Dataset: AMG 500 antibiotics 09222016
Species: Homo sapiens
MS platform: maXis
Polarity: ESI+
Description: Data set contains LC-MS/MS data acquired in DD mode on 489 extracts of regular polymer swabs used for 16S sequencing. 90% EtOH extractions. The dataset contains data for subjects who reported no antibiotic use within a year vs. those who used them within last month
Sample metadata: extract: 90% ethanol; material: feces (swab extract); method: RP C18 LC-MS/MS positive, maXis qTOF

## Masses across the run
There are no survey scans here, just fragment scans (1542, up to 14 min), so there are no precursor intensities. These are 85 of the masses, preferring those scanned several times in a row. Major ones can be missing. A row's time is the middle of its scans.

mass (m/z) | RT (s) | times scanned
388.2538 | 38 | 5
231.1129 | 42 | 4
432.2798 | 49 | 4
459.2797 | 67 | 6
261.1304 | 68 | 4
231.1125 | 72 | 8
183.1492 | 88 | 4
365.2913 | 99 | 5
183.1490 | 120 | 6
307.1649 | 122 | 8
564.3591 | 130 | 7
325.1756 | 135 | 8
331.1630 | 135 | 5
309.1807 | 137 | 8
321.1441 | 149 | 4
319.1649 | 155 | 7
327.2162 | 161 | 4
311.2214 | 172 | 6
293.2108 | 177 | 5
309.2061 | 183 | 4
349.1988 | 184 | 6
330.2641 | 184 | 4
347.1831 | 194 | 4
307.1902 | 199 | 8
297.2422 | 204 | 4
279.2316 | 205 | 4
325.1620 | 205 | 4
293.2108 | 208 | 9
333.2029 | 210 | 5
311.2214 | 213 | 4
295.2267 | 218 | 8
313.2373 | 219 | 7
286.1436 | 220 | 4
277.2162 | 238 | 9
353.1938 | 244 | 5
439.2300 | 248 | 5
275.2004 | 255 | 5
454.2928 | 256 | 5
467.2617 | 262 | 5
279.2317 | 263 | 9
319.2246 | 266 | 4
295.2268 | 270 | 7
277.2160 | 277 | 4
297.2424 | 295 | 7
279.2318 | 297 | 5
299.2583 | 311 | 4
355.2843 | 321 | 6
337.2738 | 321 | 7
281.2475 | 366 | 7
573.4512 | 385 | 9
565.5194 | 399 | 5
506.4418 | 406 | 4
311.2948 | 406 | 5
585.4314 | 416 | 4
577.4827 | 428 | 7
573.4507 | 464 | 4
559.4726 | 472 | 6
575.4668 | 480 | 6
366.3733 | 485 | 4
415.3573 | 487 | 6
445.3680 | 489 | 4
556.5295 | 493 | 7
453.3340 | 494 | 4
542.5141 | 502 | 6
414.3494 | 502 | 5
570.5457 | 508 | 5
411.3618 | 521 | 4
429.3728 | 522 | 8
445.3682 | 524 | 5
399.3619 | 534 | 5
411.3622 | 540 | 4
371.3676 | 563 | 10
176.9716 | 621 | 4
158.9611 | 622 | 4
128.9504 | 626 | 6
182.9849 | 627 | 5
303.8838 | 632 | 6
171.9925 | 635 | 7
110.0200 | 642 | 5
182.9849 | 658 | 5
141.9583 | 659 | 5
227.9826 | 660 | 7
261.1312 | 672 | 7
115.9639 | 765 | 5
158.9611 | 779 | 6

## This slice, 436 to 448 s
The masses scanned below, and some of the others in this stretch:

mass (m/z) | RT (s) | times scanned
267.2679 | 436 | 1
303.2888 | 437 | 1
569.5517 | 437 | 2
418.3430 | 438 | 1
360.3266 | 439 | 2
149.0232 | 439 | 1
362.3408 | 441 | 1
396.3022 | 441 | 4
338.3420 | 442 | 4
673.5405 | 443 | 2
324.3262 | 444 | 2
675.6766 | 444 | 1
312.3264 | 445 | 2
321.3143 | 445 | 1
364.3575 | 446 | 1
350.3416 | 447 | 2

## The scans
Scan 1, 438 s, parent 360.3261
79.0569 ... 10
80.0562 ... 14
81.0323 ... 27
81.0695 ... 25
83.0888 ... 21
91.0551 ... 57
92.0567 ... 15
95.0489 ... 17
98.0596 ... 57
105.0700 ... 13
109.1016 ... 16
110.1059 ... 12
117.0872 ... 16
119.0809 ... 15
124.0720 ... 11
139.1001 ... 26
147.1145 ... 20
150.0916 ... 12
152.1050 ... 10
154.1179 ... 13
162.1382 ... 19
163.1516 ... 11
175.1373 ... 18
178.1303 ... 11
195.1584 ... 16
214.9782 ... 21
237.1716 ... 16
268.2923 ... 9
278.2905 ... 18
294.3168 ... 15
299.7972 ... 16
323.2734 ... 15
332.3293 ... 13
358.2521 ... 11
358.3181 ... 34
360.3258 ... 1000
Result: Small ions: 150.0916 C9H12NO+, 119.0809 C4H11N2O2+, 109.1016 C8H13+, 105.0700 C8H9+, 95.0489 C6H7O+, 81.0695 C6H9+.

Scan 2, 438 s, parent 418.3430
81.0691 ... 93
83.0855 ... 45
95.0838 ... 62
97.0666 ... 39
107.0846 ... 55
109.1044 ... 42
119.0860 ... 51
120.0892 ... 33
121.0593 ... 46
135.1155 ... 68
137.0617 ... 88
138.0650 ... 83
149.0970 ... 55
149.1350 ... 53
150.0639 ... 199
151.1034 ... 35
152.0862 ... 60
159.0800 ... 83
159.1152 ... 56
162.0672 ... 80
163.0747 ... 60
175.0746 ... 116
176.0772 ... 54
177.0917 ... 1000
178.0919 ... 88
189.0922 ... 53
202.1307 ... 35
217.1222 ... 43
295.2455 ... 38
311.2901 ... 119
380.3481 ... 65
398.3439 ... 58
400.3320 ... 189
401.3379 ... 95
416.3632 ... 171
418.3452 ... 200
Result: Losses from the precursor: H2O to 400.3320. Small ions: 119.0860 C9H11+, 107.0846 C8H11+, 81.0691 C6H9+.

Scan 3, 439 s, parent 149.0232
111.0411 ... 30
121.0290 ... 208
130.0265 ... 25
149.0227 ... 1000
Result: Ion formula C8H5O3+; adduct and structure open. (p = 0.91).
Peak assignments:
- 121.0290 C7H5O2+ (loss of CO)
- 149.0227 C8H5O3+ (precursor)

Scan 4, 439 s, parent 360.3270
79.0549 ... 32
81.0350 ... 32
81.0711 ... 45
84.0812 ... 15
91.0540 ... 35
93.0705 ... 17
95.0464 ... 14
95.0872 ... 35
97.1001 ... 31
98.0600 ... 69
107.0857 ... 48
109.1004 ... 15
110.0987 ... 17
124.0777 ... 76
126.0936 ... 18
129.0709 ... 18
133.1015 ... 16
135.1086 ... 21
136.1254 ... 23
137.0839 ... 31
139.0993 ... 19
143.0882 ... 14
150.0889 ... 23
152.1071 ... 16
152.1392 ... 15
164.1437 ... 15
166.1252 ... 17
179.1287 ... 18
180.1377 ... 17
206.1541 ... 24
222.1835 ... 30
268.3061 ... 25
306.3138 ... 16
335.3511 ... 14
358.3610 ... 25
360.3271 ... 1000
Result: Small ions: 164.1437 C11H18N+, 152.1071 C9H14NO+, 133.1015 C10H13+, 109.1004 C8H13+, 107.0857 C8H11+, 98.0600 C5H8NO+, 91.0540 C7H7+, 84.0812 C5H10N+. Possible markers: 91.0540 (benzyl or tropylium), 84.0812 (lysine or pipecolate immonium).

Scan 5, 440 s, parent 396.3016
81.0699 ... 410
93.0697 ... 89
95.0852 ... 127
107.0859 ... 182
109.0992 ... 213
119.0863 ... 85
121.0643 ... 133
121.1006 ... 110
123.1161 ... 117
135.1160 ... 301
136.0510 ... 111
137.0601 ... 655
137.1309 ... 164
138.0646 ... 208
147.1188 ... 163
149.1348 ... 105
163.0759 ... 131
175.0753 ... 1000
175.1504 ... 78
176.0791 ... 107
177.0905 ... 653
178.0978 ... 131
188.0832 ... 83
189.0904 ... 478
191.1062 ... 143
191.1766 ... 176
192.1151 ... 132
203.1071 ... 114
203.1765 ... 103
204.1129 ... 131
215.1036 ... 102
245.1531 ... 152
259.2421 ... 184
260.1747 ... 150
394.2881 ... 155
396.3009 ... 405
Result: Small ions: 137.0601 C8H9O2+, 135.1160 C10H15+, 123.1161 C9H15+, 121.1006 C9H13+, 121.0643 C8H9O+, 107.0859 C8H11+, 95.0852 C7H11+, 93.0697 C7H9+, 81.0699 C6H9+.

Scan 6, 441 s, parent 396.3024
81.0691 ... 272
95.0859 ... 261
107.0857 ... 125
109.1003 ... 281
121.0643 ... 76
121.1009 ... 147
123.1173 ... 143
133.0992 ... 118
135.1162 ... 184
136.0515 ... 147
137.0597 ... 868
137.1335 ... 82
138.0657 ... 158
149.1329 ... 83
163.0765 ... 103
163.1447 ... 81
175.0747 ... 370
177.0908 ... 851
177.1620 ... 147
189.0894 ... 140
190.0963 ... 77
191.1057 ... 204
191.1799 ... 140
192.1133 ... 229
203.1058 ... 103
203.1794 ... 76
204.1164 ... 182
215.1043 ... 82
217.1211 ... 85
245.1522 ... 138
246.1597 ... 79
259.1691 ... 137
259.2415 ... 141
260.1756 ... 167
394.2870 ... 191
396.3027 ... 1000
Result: Small ions: 149.1329 C11H17+, 135.1162 C10H15+, 123.1173 C9H15+, 121.1009 C9H13+, 109.1003 C8H13+, 107.0857 C8H11+, 95.0859 C7H11+, 81.0691 C6H9+. Formula candidates: C23H43NO2P+, score 0.10.

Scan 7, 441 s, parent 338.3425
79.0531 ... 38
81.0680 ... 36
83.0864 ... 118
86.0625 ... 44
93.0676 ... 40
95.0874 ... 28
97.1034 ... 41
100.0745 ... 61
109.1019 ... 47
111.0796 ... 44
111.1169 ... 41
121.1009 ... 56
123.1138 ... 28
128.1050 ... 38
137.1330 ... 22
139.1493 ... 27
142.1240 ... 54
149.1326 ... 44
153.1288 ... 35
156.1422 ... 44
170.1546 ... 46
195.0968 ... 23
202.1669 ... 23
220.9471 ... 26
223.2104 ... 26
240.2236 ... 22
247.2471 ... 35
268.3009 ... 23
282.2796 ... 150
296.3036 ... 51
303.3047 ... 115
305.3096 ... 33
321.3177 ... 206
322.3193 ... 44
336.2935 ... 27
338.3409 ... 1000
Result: Ion formula probably C22H44NO+.

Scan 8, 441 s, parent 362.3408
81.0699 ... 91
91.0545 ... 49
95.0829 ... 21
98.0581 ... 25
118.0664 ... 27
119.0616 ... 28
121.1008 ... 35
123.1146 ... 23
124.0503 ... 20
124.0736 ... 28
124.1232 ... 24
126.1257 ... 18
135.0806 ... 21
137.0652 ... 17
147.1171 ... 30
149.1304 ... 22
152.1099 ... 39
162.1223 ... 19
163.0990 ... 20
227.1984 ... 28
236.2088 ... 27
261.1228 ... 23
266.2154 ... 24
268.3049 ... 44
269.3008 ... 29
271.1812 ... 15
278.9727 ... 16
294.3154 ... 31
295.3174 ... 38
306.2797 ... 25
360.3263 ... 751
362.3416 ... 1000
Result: Ion formula probably C24H44NO+.

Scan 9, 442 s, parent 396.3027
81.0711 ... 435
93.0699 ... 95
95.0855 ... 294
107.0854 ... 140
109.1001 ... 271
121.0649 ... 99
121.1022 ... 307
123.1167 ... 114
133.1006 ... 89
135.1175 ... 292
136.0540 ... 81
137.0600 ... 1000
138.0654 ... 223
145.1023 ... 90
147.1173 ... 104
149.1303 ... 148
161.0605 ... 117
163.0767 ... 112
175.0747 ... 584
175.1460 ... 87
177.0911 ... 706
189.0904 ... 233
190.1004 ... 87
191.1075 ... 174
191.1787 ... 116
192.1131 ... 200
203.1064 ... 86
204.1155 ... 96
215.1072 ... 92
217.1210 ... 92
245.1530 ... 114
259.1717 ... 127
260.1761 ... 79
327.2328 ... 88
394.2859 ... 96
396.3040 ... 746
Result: Small ions: 137.0600 C8H9O2+, 133.1006 C10H13+, 123.1167 C9H15+, 121.0649 C8H9O+, 107.0854 C8H11+, 95.0855 C7H11+, 93.0699 C7H9+.

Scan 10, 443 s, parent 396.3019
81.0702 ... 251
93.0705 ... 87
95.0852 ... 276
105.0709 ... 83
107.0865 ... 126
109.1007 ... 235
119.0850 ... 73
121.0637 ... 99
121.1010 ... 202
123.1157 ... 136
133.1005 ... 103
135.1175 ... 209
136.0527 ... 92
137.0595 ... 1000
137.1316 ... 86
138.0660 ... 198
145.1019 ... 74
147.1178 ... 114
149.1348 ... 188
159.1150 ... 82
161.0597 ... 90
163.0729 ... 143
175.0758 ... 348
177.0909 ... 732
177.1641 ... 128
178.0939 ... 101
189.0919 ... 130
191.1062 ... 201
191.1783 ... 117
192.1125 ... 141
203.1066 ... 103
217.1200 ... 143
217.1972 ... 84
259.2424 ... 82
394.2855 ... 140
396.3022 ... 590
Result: Small ions: 138.0660 C6H8N3O+, 137.1316 C10H17+, 133.1005 C10H13+, 121.1010 C9H13+, 119.0850 C9H11+, 109.1007 C8H13+, 95.0852 C7H11+, 81.0702 C6H9+. Formula candidates: C23H43NO2P+, score 0.13.

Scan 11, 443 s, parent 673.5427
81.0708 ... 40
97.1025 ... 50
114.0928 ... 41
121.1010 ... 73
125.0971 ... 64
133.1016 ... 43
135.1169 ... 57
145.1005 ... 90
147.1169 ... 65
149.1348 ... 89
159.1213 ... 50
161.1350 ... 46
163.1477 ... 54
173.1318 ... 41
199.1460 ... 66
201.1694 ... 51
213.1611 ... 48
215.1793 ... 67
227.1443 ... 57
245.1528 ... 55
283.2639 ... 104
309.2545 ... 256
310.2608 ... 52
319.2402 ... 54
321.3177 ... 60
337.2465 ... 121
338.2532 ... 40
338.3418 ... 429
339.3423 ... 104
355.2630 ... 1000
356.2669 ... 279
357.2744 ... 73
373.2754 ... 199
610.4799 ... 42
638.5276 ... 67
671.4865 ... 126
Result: Ion formula C42H73O6+; adduct and structure open. This scan alone may not settle the call. Some main peaks are unassigned, so the spectrum may be mixed.

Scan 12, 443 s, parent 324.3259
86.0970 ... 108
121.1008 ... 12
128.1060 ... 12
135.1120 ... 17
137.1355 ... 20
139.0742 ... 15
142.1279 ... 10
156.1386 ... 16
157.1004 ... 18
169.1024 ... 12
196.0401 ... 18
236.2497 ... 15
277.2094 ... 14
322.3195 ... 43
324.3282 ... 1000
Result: Small ions: 156.1386 C9H18NO+, 121.1008 C9H13+, 86.0970 C5H12N+. Possible markers: 86.0970 (leucine or isoleucine immonium).

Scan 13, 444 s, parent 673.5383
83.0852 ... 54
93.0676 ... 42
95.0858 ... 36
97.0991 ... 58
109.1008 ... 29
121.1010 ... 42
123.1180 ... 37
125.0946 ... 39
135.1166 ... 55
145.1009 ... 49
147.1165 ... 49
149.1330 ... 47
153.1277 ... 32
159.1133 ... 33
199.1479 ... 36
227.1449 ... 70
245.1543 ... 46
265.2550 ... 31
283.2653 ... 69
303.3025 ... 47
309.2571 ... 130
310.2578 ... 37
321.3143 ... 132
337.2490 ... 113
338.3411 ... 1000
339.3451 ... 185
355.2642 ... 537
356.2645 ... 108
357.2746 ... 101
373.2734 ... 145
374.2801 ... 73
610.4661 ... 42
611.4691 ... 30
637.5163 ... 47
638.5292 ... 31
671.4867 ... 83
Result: Ion formula C42H73O6+; adduct and structure open. This scan alone may not settle the call. Some main peaks are unassigned, so the spectrum may be mixed.

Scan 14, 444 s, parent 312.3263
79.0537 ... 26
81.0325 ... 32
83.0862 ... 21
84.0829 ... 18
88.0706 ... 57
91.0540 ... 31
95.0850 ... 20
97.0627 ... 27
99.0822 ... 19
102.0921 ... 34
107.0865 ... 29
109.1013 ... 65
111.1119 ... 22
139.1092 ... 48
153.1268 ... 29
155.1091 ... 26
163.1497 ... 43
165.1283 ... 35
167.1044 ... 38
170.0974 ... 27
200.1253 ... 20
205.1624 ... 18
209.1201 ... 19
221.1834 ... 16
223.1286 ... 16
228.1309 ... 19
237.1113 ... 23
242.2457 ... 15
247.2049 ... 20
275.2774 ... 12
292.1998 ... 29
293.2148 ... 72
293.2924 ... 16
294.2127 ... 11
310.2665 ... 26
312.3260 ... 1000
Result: Ion formula probably C20H42NO+. This scan alone may not settle the call.

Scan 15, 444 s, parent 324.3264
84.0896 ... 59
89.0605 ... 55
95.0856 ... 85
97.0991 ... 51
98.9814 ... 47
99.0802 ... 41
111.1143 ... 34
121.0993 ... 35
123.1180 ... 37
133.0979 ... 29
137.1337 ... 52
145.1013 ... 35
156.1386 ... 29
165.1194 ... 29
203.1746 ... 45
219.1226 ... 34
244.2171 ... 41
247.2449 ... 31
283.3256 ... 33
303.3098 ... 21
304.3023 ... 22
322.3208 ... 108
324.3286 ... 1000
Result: Small ions: 156.1386 C9H18NO+, 99.0802 C6H11O+, 95.0856 C7H11+.

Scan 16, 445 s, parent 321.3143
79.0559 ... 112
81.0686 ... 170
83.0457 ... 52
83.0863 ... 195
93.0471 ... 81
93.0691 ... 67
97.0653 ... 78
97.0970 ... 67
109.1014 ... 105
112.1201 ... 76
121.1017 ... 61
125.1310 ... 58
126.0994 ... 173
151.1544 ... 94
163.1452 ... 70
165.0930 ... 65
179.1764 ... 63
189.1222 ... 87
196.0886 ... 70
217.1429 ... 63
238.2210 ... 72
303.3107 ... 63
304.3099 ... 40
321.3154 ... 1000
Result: Ion formula C22H41O+; adduct and structure open. This scan alone may not settle the call.

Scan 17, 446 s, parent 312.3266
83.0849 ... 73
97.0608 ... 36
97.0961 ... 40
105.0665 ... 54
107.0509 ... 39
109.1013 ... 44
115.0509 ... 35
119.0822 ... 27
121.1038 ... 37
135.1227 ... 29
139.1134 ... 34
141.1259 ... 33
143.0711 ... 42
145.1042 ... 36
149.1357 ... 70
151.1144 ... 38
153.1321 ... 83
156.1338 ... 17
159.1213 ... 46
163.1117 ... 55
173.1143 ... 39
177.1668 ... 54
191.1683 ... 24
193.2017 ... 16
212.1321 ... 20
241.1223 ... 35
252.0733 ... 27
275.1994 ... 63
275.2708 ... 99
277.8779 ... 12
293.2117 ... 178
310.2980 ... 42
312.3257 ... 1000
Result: Ion formula probably C20H42NO+. This scan alone may not settle the call.

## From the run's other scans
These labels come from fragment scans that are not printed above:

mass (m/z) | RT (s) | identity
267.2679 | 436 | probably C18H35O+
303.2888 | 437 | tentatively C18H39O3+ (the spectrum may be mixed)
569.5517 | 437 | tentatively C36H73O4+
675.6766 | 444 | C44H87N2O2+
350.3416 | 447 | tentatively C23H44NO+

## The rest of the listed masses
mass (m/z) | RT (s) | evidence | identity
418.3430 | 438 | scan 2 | unlabelled
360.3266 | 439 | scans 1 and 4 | unlabelled
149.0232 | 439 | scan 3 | C8H5O3+
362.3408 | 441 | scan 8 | tentatively C24H44NO+
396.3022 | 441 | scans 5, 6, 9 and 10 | unlabelled
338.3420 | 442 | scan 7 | tentatively C22H44NO+
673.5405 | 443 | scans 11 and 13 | probably C42H73O6+ (the spectrum may be mixed)
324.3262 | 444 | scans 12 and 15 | unlabelled
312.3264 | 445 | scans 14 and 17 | tentatively C20H42NO+
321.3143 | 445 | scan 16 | probably C22H41O+
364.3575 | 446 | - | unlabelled